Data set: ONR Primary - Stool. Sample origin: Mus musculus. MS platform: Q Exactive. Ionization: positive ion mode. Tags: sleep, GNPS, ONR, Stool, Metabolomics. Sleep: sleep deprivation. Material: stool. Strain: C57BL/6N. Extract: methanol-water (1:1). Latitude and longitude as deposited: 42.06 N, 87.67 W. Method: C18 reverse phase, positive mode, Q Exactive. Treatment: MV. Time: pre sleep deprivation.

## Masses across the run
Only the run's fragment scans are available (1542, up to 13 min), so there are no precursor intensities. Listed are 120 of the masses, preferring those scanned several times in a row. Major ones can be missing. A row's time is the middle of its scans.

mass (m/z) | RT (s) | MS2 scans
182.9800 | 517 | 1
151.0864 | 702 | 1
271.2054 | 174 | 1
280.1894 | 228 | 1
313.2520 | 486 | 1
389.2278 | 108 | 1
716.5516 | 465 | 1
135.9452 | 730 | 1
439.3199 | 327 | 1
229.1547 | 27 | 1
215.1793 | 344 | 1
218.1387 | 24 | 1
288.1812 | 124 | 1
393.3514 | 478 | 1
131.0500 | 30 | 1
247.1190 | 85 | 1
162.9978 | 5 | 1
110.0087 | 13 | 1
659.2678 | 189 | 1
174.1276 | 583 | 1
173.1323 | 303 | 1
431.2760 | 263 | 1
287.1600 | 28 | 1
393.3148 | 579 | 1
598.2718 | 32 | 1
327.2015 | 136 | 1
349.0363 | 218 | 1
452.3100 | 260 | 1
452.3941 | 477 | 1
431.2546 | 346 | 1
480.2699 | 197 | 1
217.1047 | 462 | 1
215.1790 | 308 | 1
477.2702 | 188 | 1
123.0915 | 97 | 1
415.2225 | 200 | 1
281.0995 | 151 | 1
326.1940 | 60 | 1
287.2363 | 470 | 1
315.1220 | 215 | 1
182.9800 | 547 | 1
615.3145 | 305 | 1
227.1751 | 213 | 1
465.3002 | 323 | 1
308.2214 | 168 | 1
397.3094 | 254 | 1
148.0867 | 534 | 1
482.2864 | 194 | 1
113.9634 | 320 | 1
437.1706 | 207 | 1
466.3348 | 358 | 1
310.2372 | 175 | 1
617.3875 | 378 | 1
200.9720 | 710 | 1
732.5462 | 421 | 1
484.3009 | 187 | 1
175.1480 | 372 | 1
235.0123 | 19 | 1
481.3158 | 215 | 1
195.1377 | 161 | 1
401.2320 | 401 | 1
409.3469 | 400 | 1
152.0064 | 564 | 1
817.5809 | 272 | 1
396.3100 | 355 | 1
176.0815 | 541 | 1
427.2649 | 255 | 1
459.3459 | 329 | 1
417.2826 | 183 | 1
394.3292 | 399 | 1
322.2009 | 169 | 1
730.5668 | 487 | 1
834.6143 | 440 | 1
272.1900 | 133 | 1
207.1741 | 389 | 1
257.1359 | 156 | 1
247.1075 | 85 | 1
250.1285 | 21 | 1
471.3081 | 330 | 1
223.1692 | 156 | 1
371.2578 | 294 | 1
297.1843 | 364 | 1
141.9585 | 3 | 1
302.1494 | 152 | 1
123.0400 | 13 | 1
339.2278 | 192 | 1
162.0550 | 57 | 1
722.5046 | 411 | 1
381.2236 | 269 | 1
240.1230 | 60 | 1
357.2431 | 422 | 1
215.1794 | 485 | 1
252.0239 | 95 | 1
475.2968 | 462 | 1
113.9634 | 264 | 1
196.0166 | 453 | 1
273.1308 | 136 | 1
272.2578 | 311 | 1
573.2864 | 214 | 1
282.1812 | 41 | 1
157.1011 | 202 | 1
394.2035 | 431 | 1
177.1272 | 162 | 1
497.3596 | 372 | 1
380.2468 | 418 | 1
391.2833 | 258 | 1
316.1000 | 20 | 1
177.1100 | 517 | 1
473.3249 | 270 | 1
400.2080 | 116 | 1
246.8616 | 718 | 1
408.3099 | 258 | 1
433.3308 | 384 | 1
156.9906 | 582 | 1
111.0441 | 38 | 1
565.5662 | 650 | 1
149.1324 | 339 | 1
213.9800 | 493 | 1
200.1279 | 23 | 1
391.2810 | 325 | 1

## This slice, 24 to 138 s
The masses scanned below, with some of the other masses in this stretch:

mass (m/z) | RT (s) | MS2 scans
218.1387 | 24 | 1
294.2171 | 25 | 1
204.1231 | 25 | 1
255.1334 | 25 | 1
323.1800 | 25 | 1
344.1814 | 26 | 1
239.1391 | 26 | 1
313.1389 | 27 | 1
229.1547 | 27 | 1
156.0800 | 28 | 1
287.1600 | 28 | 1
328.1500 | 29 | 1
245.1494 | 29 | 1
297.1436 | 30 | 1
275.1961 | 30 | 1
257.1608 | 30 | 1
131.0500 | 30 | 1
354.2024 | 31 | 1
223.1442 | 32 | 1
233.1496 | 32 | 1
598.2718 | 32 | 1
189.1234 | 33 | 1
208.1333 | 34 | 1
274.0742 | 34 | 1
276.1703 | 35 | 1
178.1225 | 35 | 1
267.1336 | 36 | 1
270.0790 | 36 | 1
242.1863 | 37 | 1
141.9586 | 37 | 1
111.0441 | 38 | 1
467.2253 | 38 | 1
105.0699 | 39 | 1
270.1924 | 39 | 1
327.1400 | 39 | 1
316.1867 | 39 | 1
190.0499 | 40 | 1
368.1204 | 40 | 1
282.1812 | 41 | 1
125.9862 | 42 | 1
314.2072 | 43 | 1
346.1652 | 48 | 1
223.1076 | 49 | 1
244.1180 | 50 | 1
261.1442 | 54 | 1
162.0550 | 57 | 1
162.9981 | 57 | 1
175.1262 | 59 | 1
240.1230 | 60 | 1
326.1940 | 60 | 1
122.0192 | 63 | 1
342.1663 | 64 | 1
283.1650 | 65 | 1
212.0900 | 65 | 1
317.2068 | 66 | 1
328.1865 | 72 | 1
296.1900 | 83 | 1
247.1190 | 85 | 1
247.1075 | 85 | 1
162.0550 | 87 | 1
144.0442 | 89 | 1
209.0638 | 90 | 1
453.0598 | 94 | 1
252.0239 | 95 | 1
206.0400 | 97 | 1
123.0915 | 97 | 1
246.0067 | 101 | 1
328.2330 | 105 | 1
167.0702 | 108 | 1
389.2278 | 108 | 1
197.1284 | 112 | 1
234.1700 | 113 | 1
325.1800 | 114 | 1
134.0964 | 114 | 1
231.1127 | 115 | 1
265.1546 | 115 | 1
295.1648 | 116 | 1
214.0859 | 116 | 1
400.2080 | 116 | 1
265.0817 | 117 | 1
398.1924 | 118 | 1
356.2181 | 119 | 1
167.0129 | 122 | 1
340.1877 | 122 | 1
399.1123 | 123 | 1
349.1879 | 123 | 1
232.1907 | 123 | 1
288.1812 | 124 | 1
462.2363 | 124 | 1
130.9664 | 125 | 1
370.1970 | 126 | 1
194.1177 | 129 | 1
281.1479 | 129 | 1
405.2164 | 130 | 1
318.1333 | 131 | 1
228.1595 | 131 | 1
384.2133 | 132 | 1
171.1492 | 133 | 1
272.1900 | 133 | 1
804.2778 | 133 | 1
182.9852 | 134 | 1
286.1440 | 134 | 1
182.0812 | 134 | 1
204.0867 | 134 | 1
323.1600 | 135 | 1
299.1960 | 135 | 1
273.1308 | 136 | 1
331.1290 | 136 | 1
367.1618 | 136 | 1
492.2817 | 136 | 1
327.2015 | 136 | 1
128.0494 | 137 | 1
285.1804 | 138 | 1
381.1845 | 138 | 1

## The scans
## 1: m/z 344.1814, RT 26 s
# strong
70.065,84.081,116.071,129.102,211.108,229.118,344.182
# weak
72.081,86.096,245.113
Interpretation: Likely formula C15H25N3O6 ([M+H]+, ion C15H26N3O6+). Estimated probability 0.72.
Peaks: 70.065 = C4H8N+ | 72.081 = C4H10N+ | 84.081 = C5H10N+ | 86.096 = C5H12N+ | 116.071 = C5H10NO2+ | 129.102 = C6H13N2O+ | 211.108 = C10H15N2O3+ | 229.118 = C10H17N2O4+ | 245.113 = C10H17N2O5+ (C5H9NO lost) | 344.182 = C15H26N3O6+ (precursor)

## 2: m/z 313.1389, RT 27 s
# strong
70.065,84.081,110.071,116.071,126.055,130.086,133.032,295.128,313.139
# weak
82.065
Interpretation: Best ion formula, uncertain: C14H21N2O6+. Estimated probability 0.68.
Structure candidates for C14H20N2O6 [M+H]+, most likely first: O=C(O)CCC(=O)N1CCCC1C(=O)N1CCCC1C(=O)O (in silico): 12% | none of these: 88%
Peaks: 70.065 = C4H8N+ | 82.065 = C5H8N+ | 84.081 = C5H10N+ | 116.071 = C5H10NO2+ | 126.055 = C6H8NO2+ | 130.086 = C6H12NO2+ | 295.128 = C14H19N2O5+ (H2O lost) | 313.139 = C14H21N2O6+ (precursor)

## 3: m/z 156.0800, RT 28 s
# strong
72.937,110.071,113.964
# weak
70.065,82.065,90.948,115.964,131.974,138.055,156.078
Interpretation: By mass alone: 82.065 C5H8N+. No formula scored well. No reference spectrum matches.

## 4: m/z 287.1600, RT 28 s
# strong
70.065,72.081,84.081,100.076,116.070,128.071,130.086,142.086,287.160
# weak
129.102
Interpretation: Likely formula C13H22N2O5 ([M+H]+, ion C13H23N2O5+). Estimated probability 0.93.
Peaks: 70.065 = C4H8N+ | 72.081 = C4H10N+ | 84.081 = C5H10N+ | 100.076 = C5H10NO+ | 116.070 = C5H10NO2+ | 128.071 = C6H10NO2+ | 129.102 = C6H13N2O+ | 130.086 = C6H12NO2+ | 142.086 = C7H12NO2+ | 287.160 = C13H23N2O5+ (precursor)

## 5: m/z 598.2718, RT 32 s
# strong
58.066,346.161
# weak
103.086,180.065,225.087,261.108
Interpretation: By mass alone: 103.086 C4H11N2O+, 58.066 C3H8N+. Tentative formulas, best first: C21H45N5NaO11S+, score 0.09. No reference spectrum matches.

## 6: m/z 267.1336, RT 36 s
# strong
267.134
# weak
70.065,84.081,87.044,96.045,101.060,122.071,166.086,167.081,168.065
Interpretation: The ion is C13H19N2O4+. Estimated probability 0.98.
Peaks: 70.065 = C4H8N+ | 84.081 = C5H10N+ | 87.044 = C4H7O2+ | 96.045 = C5H6NO+ | 101.060 = C5H9O2+ | 166.086 = C9H12NO2+ | 167.081 = C8H11N2O2+ | 168.065 = C8H10NO3+ (C5H9NO lost) | 267.134 = C13H19N2O4+ (precursor)

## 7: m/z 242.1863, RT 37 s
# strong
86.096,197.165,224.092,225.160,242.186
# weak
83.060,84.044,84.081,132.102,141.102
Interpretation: Best ion formula, uncertain: C12H24N3O2+. Estimated probability 0.69.
Structure candidates for C12H23N3O2 [M+H]+, most likely first: 3-(4-aminobutyl)-6-(2-methylpropyl)piperazine-2,5-dione, CC(C)CC1NC(=O)C(CCCCN)NC1=O: 28% | 3-(4-aminobutyl)-6-[(2S)-butan-2-yl]piperazine-2,5-dione, CCC(C)C1NC(=O)C(CCCCN)NC1=O (in silico): 4% | none of these: 68%
Peaks: 83.060 = C4H7N2+ | 84.044 = C4H6NO+ | 84.081 = C5H10N+ | 86.096 = C5H12N+ | 132.102 = C6H14NO2+ | 141.102 = C7H13N2O+ | 197.165 = C11H21N2O+ (CH3NO lost) | 225.160 = C12H21N2O2+ (NH3 lost) | 242.186 = C12H24N3O2+ (precursor)

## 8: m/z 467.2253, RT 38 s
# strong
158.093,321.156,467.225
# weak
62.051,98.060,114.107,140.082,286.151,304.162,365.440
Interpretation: By mass alone: 140.082 C6H10N3O+, 98.060 C5H8NO+. No formula scored well. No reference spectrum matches.

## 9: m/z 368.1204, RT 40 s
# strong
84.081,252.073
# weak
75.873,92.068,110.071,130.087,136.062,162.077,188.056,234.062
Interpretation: Likely formula C14H17N5O7 ([M+H]+, ion C14H18N5O7+). Estimated probability 0.96.
Structure candidates for C14H17N5O7 [M+H]+, most likely first: O=C(O)CC(Nc1ncnc2c1ncn2C1CC(O)C(CO)O1)C(=O)O (in silico): 21% | none of these: 79%
Peaks: 84.081 = C5H10N+ | 110.071 = C5H8N3+ | 130.087 = C6H12NO2+ | 136.062 = C5H6N5+ | 162.077 = C7H8N5+ | 252.073 = C9H10N5O4+

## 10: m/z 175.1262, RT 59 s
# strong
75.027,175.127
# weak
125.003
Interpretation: Likely formula C8H18N2S ([M+H]+, ion C8H19N2S+). Estimated probability 0.94.
Peaks: 75.027 = C3H7S+ | 175.127 = C8H19N2S+ (precursor)

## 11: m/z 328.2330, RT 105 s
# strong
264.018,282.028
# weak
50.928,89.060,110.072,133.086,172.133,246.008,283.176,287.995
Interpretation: By mass alone: 89.060 C4H9O2+. No formula scored well. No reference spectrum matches.

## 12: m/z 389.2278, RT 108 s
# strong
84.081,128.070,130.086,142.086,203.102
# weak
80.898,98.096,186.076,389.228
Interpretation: Likely formula C18H32N2O7 ([M+H]+, ion C18H33N2O7+). Estimated probability 0.93. Class: Carboxylic acids and derivatives.
Peaks: 84.081 = C5H10N+ | 98.096 = C6H12N+ | 128.070 = C6H10NO2+ | 130.086 = C6H12NO2+ | 142.086 = C7H12NO2+ | 186.076 = C8H12NO4+ | 203.102 = C8H15N2O4+ | 389.228 = C18H33N2O7+ (precursor)

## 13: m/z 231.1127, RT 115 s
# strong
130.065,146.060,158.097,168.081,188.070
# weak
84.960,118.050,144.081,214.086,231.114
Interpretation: Tetrahydroharman-3-carboxylic acid, C13H14N2O2, [M+H]+, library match (level 2). SMILES CC1NC(C(=O)O)Cc2c1[nH]c1ccccc21.
Peaks: 130.065 = C9H8N+ indolylmethyl (quinolinium) | 144.081 = C10H10N+ (C3H5NO2 lost) | 146.060 = C9H8NO+ (C4H7NO lost) | 158.097 = C11H12N+ (C2H3NO2 lost) | 168.081 = C12H10N+ (CH5NO2 lost) | 188.070 = C11H10NO2+ (C2H5N lost) | 214.086 = C13H12NO2+ (NH3 lost) | 231.114 = C13H15N2O2+ (precursor)

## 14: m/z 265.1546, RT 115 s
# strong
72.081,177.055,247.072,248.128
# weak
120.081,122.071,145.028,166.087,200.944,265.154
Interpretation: Feruloylputrescine, COc1cc(C=CC(=O)NCCCCN)ccc1O; C14H20N2O3, [M+H]+. No standard was run. Estimated probability 0.91.
Structure candidates for C14H20N2O3 [M+H]+, most likely first: Feruloylputrescine, COc1cc(C=CC(=O)NCCCCN)ccc1O: 91% | none of these: 9%
Peaks: 72.081 = C4H10N+ from *CCCCN | 120.081 = C8H10N+ | 145.028 = C9H5O2+ | 166.087 = C9H12NO2+ (C5H9NO lost) | 177.055 = C10H9O3+ feruloyl acylium | 248.128 = C14H18NO3+ (NH3 lost) | 265.154 = C14H21N2O3+ (precursor)

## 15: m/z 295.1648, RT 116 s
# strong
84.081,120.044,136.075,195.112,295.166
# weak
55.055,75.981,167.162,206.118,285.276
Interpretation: Likely formula C15H22N2O4 ([M+H]+, ion C15H23N2O4+). Estimated probability 0.70.
Structure candidates for C15H22N2O4 [M+H]+, most likely first: 2-(6-aminohexanoylamino)-3-(4-hydroxyphenyl)propanoic acid, NCCCCCC(=O)NC(Cc1ccc(O)cc1)C(=O)O: 13% | none of these: 87%
Peaks: 55.055 = C4H7+ | 84.081 = C5H10N+ | 120.044 = C7H6NO+ | 136.075 = C8H10NO+ | 195.112 = C10H15N2O2+ | 206.118 = C12H16NO2+ (C3H7NO2 lost) | 295.166 = C15H23N2O4+ (precursor)

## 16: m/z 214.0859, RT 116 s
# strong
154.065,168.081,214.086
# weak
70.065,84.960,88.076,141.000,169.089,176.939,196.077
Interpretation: Elutes with scan 13, and together they fit one molecule, C13H14N2O2, as [M+H]+ there and [M+H-NH3]+ here. So this ion is probably C13H12NO2+.
Peaks: 154.065 = C11H8N+ (C2H4O2 lost) | 168.081 = C12H10N+ (CH2O2 lost) | 214.086 = C13H12NO2+ (precursor)

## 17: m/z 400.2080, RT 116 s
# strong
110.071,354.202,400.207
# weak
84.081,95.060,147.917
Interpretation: Likely formula C18H29N3O7 ([M+H]+, ion C18H30N3O7+). A better scan would help confirm this. Estimated probability 0.73.
Structure candidates for C18H29N3O7 [M+H]+, most likely first: O=C(CCCCCCCC(=O)OCC(O)CO)NC(Cc1cnc[nH]1)C(=O)O (in silico): 9% | CCC(CO)(CO)COC(=O)CCCCC(=O)NC(Cc1cnc[nH]1)C(=O)O (in silico): 3% | none of these: 88%
Peaks: 84.081 = C5H10N+ | 95.060 = C5H7N2+ | 110.071 = C5H8N3+ | 354.202 = C17H28N3O5+ (CH2O2 lost) | 400.207 = C18H30N3O7+ (precursor)

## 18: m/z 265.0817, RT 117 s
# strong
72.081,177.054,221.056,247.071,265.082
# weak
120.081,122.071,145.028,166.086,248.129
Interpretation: Best ion formula, uncertain: C12H13N2O5+. Estimated probability 0.64.
Peaks: 120.081 = C8H10N+ | 145.028 = C9H5O2+ | 166.086 = C9H12NO2+ (C3HNO3 lost) | 177.054 = C10H9O3+ (C2H4N2O2 lost) | 221.056 = C10H9N2O4+ (C2H4O lost) | 247.071 = C12H11N2O4+ (H2O lost) | 265.082 = C12H13N2O5+ (precursor)

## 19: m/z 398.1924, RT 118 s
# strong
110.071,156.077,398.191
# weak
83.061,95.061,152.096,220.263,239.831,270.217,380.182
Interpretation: Likely formula C18H27N3O7 ([M+H]+, ion C18H28N3O7+). A better scan would help confirm this. Estimated probability 0.86.
Peaks: 83.061 = C4H7N2+ | 95.061 = C5H7N2+ | 110.071 = C5H8N3+ | 156.077 = C6H10N3O2+ | 380.182 = C18H26N3O6+ (H2O lost) | 398.191 = C18H28N3O7+ (precursor)

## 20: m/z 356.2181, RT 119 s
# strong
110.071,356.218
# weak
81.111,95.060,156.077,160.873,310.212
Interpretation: Likely formula C17H29N3O5 ([M+H]+, ion C17H30N3O5+). A better scan would help confirm this. Estimated probability 0.78.
Peaks: 95.060 = C5H7N2+ | 110.071 = C5H8N3+ | 156.077 = C6H10N3O2+ | 310.212 = C16H28N3O3+ (CH2O2 lost) | 356.218 = C17H30N3O5+ (precursor)

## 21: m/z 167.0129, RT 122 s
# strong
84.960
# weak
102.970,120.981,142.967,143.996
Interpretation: Likely inorganic or metal-containing ion. Estimated probability 0.80.

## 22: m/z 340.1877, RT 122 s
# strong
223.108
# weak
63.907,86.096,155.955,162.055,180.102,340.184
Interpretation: Best ion formula, uncertain: C16H26N3O5+. A better scan would help confirm this. Estimated probability 0.51.
Peaks: 86.096 = C5H12N+ | 162.055 = C9H8NO2+ | 180.102 = C10H14NO2+ | 223.108 = C11H15N2O3+ | 340.184 = C16H26N3O5+ (precursor)

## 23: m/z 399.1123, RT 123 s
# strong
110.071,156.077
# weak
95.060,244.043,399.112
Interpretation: By mass alone: 156.077 C6H10N3O2+, 110.071 C5H8N3+, 95.060 C5H7N2+. Tentative formulas, best first: C19H19N4O4S+, score 0.29. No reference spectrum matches.

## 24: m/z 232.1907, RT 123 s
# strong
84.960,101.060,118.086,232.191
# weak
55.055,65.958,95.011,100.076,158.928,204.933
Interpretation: The ion is C12H26NO3+. A better scan would help confirm this. Estimated probability 0.97.
Peaks: 55.055 = C4H7+ | 100.076 = C5H10NO+ | 101.060 = C5H9O2+ | 118.086 = C5H12NO2+ | 232.191 = C12H26NO3+ (precursor)

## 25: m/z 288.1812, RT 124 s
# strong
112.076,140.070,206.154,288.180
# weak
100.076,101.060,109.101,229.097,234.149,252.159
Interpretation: Likely formula C14H25NO5 ([M+H]+, ion C14H26NO5+). A better scan would help confirm this. Estimated probability 0.76.
Peaks: 100.076 = C5H10NO+ | 101.060 = C5H9O2+ | 109.101 = C8H13+ | 112.076 = C6H10NO+ | 140.070 = C7H10NO2+ | 206.154 = C13H20NO+ | 234.149 = C14H20NO2+ (3 H2O lost) | 252.159 = C14H22NO3+ (2 H2O lost) | 288.180 = C14H26NO5+ (precursor)

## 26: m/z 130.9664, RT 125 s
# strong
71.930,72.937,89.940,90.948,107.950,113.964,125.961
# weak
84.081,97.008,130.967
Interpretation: Likely inorganic or metal-containing ion. Estimated probability 0.80.

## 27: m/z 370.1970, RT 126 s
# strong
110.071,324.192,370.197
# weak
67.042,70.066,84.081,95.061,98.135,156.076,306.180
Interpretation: Likely formula C17H27N3O6 ([M+H]+, ion C17H28N3O6+). Estimated probability 0.87. Class: Carboxylic acids and derivatives.
Structure candidates for C17H27N3O6 [M+H]+, most likely first: O=C(O)CCCCCCCCC(O)C(=O)NC(Cc1cnc[nH]1)C(=O)O (in silico): 9% | O=C(O)CCCCCCCC(O)CC(=O)NC(Cc1cnc[nH]1)C(=O)O (in silico): 5% | none of these: 86%
Peaks: 70.066 = C4H8N+ | 84.081 = C5H10N+ | 95.061 = C5H7N2+ | 110.071 = C5H8N3+ | 156.076 = C6H10N3O2+ | 306.180 = C16H24N3O3+ (CH2O2 + H2O lost) | 324.192 = C16H26N3O4+ (CH2O2 lost) | 370.197 = C17H28N3O6+ (precursor)

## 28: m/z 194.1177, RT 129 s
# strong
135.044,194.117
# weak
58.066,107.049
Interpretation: [M]+ of C11H16NO2; a weak lead is (4-carboxyphenyl)methyl-trimethylazanium, C[N+](C)(C)Cc1ccc(C(=O)O)cc1 or something close to it. Estimated probability 0.52.
Structure candidates for C11H16NO2 [M]+, most likely first: (4-carboxyphenyl)methyl-trimethylazanium, C[N+](C)(C)Cc1ccc(C(=O)O)cc1: 50% | (3-carboxyphenyl)methyl-trimethylazanium, C[N+](C)(C)Cc1cccc(C(=O)O)c1: 6% | none of these: 44%
Peaks: 58.066 = C3H8N+ | 107.049 = C7H7O+ (C4H9NO lost) | 135.044 = C8H7O2+ (C3H9N lost) | 194.117 = C11H16NO2+ (precursor)

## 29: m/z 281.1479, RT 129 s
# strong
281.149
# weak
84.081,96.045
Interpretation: Best ion formula, uncertain: C14H21N2O4+. A better scan would help confirm this. Estimated probability 0.71.
Peaks: 84.081 = C5H10N+ | 281.149 = C14H21N2O4+ (precursor)

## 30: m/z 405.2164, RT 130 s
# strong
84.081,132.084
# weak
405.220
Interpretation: By mass alone: 84.081 C5H10N+. Tentative formulas, best first: C17H33N4O5S+, score 0.19. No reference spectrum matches.

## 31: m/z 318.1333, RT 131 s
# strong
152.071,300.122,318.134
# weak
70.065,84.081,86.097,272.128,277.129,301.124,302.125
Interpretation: Likely formula C17H19NO5 ([M+H]+, ion C17H20NO5+). Estimated probability 0.89.
Peaks: 70.065 = C4H8N+ | 84.081 = C5H10N+ | 86.097 = C5H12N+ | 152.071 = C8H10NO2+ | 272.128 = C16H18NO3+ (CH2O2 lost) | 300.122 = C17H18NO4+ (H2O lost) | 318.134 = C17H20NO5+ (precursor)

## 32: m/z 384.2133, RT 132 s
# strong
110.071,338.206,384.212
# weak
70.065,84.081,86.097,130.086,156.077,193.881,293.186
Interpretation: Likely formula C18H29N3O6 ([M+H]+, ion C18H30N3O6+). Estimated probability 0.75.
Structure candidates for C18H29N3O6 [M+H]+, most likely first: O=C(O)CCCCCCCCCC(O)C(=O)NC(Cc1cnc[nH]1)C(=O)O (in silico): 12% | O=C(CCCCCCCC(=O)OCCCO)NC(Cc1c[nH]cn1)C(=O)O (in silico): 3% | none of these: 85%
Peaks: 70.065 = C4H8N+ | 84.081 = C5H10N+ | 86.097 = C5H12N+ | 110.071 = C5H8N3+ | 130.086 = C6H12NO2+ | 156.077 = C6H10N3O2+ | 293.186 = C16H25N2O3+ (C2H5NO3 lost) | 338.206 = C17H28N3O4+ (CH2O2 lost) | 384.212 = C18H30N3O6+ (precursor)

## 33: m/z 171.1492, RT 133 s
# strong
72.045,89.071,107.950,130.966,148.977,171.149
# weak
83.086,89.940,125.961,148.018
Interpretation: Best ion formula, uncertain: C9H19N2O+.

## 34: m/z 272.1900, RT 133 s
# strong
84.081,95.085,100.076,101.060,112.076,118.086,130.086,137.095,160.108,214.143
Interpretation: By mass alone: 95.085 C7H11+, 84.081 C5H10N+. No formula scored well. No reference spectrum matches.

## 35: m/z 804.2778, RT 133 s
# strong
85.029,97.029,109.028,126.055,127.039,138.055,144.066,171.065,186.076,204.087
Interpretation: By mass alone: 144.066 C6H10NO3+, 138.055 C7H8NO2+, 127.039 C6H7O3+, 126.055 C6H8NO2+, 109.028 C6H5O2+, 97.029 C5H5O2+, 85.029 C4H5O2+. No formula scored well. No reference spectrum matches.

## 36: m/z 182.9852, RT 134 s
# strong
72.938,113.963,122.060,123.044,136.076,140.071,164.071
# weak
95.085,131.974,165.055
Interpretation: Likely inorganic or metal-containing ion. A better scan would help confirm this. Estimated probability 0.78.

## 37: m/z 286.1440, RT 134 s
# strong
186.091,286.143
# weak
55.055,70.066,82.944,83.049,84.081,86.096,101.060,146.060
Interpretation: The ion is C17H20NO3+. Estimated probability 1.00.
Peaks: 55.055 = C4H7+ | 70.066 = C4H8N+ | 83.049 = C5H7O+ | 84.081 = C5H10N+ | 86.096 = C5H12N+ | 101.060 = C5H9O2+ | 146.060 = C9H8NO+ | 186.091 = C12H12NO+ | 286.143 = C17H20NO3+ (precursor)

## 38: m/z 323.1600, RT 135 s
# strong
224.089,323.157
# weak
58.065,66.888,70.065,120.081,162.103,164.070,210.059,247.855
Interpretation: Mass differences fit C8H13NO5 to 120.081. By mass alone: 120.081 C8H10N+, 70.065 C4H8N+, 58.065 C3H8N+. No formula scored well. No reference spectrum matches.

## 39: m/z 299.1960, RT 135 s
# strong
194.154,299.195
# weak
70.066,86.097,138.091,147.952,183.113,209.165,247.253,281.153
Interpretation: Best ion formula, uncertain: C15H27N2O4+. Estimated probability 0.89.
Peaks: 70.066 = C4H8N+ | 86.097 = C5H12N+ | 138.091 = C8H12NO+ | 183.113 = C9H15N2O2+ | 194.154 = C12H20NO+ | 209.165 = C12H21N2O+ (C3H6O3 lost) | 299.195 = C15H27N2O4+ (precursor)

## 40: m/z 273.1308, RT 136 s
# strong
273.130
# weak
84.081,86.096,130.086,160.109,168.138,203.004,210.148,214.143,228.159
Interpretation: Likely inorganic or metal-containing ion. A better scan would help confirm this. Estimated probability 0.78.

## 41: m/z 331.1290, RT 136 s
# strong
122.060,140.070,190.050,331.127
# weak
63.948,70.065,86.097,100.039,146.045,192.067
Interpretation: Tentative formulas, best first: C17H19N2O5+, score 0.59. The first would be C17H18N2O5 as [M+H]+. Assuming C17H19N2O5+: peaks explained: 190.050 C10H8NO3+, 146.045 C5H8NO4+, 140.070 C7H10NO2+, 122.060 C7H8NO+, 100.039 C4H6NO2+, 86.097 C5H12N+, 70.065 C4H8N+. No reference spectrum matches.

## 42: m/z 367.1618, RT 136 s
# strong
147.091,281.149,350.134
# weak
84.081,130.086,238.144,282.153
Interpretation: Best ion formula, uncertain: C16H23N4O6+. A better scan would help confirm this. Estimated probability 0.78.
Peaks: 84.081 = C5H10N+ | 130.086 = C6H12NO2+ | 147.091 = C9H11N2+ | 238.144 = C13H20NO3+ | 281.149 = C14H21N2O4+ (C2H2N2O2 lost) | 350.134 = C16H20N3O6+ (NH3 lost)

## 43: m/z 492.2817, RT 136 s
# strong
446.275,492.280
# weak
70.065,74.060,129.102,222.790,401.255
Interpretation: Best ion formula, uncertain: C24H38N5O6+. Estimated probability 0.61.
Structure candidates for C24H37N5O6 [M+H]+, most likely first: O=COCN1CCCN2CCN(CC(=O)O)CCCN(CC1)CC(Cc1ccc([N+](=O)[O-])cc1)C2: 11% | none of these: 89%
Peaks: 70.065 = C4H8N+ | 74.060 = C3H8NO+ | 129.102 = C6H13N2O+ | 401.255 = C22H33N4O3+ (C2H5NO3 lost) | 446.275 = C23H36N5O4+ (CH2O2 lost) | 492.280 = C24H38N5O6+ (precursor)

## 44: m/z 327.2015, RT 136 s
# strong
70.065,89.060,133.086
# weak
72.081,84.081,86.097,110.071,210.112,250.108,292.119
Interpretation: By mass alone: 133.086 C6H13O3+, 110.071 C5H8N3+, 89.060 C4H9O2+, 86.097 C5H12N+, 84.081 C5H10N+, 72.081 C4H10N+, 70.065 C4H8N+. No formula scored well. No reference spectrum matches.

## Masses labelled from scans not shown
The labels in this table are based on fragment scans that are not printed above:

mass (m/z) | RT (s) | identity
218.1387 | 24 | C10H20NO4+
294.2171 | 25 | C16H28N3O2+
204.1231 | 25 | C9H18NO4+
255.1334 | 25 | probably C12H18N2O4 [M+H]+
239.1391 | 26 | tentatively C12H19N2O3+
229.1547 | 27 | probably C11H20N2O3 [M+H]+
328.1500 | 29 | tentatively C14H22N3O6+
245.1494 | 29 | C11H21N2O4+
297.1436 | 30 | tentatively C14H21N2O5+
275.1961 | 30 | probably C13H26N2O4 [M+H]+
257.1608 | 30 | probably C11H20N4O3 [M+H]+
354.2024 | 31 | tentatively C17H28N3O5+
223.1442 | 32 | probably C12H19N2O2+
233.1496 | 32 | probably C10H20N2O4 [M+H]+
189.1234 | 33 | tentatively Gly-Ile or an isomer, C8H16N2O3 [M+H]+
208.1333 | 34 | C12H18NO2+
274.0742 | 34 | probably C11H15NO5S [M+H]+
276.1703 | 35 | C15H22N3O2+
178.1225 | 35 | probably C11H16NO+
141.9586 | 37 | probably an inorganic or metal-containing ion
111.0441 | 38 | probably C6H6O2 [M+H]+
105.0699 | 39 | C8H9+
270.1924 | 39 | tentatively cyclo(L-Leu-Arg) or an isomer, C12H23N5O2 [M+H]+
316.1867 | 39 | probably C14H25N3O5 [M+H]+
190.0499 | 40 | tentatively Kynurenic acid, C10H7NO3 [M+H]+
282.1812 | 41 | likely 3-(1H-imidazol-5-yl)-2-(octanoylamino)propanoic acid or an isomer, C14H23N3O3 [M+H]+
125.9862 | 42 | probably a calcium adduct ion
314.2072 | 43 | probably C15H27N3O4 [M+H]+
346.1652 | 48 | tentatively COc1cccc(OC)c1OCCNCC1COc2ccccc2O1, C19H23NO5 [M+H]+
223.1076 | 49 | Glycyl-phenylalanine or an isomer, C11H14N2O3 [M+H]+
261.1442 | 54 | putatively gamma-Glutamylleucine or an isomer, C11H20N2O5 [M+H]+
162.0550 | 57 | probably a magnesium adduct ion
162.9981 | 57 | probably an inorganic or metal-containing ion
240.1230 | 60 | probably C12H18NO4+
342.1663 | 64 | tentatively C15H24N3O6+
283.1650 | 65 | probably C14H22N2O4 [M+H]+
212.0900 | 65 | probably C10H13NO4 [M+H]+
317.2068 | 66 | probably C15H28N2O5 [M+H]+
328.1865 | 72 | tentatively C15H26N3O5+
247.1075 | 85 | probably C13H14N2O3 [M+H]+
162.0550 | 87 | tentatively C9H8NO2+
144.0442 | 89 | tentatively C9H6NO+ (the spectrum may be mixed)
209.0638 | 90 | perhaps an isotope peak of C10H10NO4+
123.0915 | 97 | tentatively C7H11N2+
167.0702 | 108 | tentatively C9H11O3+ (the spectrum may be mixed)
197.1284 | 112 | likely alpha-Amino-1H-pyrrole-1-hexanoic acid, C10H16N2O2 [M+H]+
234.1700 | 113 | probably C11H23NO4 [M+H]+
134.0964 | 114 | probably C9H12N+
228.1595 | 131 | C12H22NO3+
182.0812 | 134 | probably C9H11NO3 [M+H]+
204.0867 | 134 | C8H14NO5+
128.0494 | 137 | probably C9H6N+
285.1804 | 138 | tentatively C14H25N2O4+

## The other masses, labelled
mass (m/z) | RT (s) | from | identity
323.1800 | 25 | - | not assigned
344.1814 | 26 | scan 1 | probably C15H25N3O6 [M+H]+
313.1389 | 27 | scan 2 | tentatively C14H21N2O6+
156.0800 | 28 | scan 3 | not assigned
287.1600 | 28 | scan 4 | probably C13H22N2O5 [M+H]+
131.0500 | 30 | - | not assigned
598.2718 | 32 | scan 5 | not assigned
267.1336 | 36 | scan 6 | C13H19N2O4+
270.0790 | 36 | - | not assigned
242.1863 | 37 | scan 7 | tentatively C12H24N3O2+
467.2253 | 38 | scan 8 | not assigned
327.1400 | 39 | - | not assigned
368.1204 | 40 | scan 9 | probably C14H17N5O7 [M+H]+
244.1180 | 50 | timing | probably [M+H-NH3]+ of the molecule that gives 261.1442 (putatively gamma-Glutamylleucine or an isomer)
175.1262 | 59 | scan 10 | probably C8H18N2S [M+H]+
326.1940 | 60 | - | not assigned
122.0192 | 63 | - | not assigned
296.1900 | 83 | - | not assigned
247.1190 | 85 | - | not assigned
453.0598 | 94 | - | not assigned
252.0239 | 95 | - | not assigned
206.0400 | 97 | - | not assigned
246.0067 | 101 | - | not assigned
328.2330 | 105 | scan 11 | not assigned
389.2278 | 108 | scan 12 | probably C18H32N2O7 [M+H]+
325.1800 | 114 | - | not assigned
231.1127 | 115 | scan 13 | putatively Tetrahydroharman-3-carboxylic acid, C13H14N2O2 [M+H]+
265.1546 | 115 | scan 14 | Feruloylputrescine, C14H20N2O3 [M+H]+
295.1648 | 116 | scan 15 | probably C15H22N2O4 [M+H]+
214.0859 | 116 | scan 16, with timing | probably [M+H-NH3]+ of the molecule that gives 231.1127 (putatively Tetrahydroharman-3-carboxylic acid)
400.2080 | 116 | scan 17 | probably C18H29N3O7 [M+H]+
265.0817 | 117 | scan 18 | tentatively C12H13N2O5+
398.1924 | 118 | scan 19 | probably C18H27N3O7 [M+H]+
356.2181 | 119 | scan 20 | probably C17H29N3O5 [M+H]+
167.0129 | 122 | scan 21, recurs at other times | probably an inorganic or metal-containing ion (perhaps background, or a peak's tail)
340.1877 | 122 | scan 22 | tentatively C16H26N3O5+
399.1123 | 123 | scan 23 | not assigned
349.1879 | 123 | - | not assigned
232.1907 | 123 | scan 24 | probably C12H26NO3+
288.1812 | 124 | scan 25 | probably C14H25NO5 [M+H]+
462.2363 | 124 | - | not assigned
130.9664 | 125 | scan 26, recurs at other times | probably an inorganic or metal-containing ion (perhaps background, or a peak's tail)
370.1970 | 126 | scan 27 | probably C17H27N3O6 [M+H]+
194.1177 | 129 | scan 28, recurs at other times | tentatively (4-carboxyphenyl)methyl-trimethylazanium or an isomer, C11H16NO2 [M]+, usually a lab contaminant (perhaps background, or a peak's tail)
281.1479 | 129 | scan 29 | tentatively C14H21N2O4+
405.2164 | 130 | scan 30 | not assigned
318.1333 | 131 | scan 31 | probably C17H19NO5 [M+H]+
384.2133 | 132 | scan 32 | probably C18H29N3O6 [M+H]+
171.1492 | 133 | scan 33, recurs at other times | tentatively C9H19N2O+ (perhaps background, or a peak's tail)
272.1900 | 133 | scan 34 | not assigned
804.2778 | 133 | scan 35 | not assigned
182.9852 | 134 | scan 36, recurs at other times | probably an inorganic or metal-containing ion (perhaps background, or a peak's tail)
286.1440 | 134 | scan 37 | C17H20NO3+
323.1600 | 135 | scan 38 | not assigned
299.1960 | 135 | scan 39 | tentatively C15H27N2O4+
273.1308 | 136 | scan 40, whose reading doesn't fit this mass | not assigned
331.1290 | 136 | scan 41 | not assigned
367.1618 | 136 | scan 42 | tentatively C16H23N4O6+
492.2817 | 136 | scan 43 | tentatively C24H38N5O6+
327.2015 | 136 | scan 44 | not assigned
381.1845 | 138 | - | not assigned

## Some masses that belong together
- At 54 s, 2 masses probably come from one molecule, putatively gamma-Glutamylleucine or an isomer (C11H20N2O5): 261.1442 [M+H]+ and 244.1180 [M+H-NH3]+.
- At 115 s, 2 masses probably come from one molecule, putatively Tetrahydroharman-3-carboxylic acid (C13H14N2O2): 231.1127 [M+H]+ and 214.0859 [M+H-NH3]+.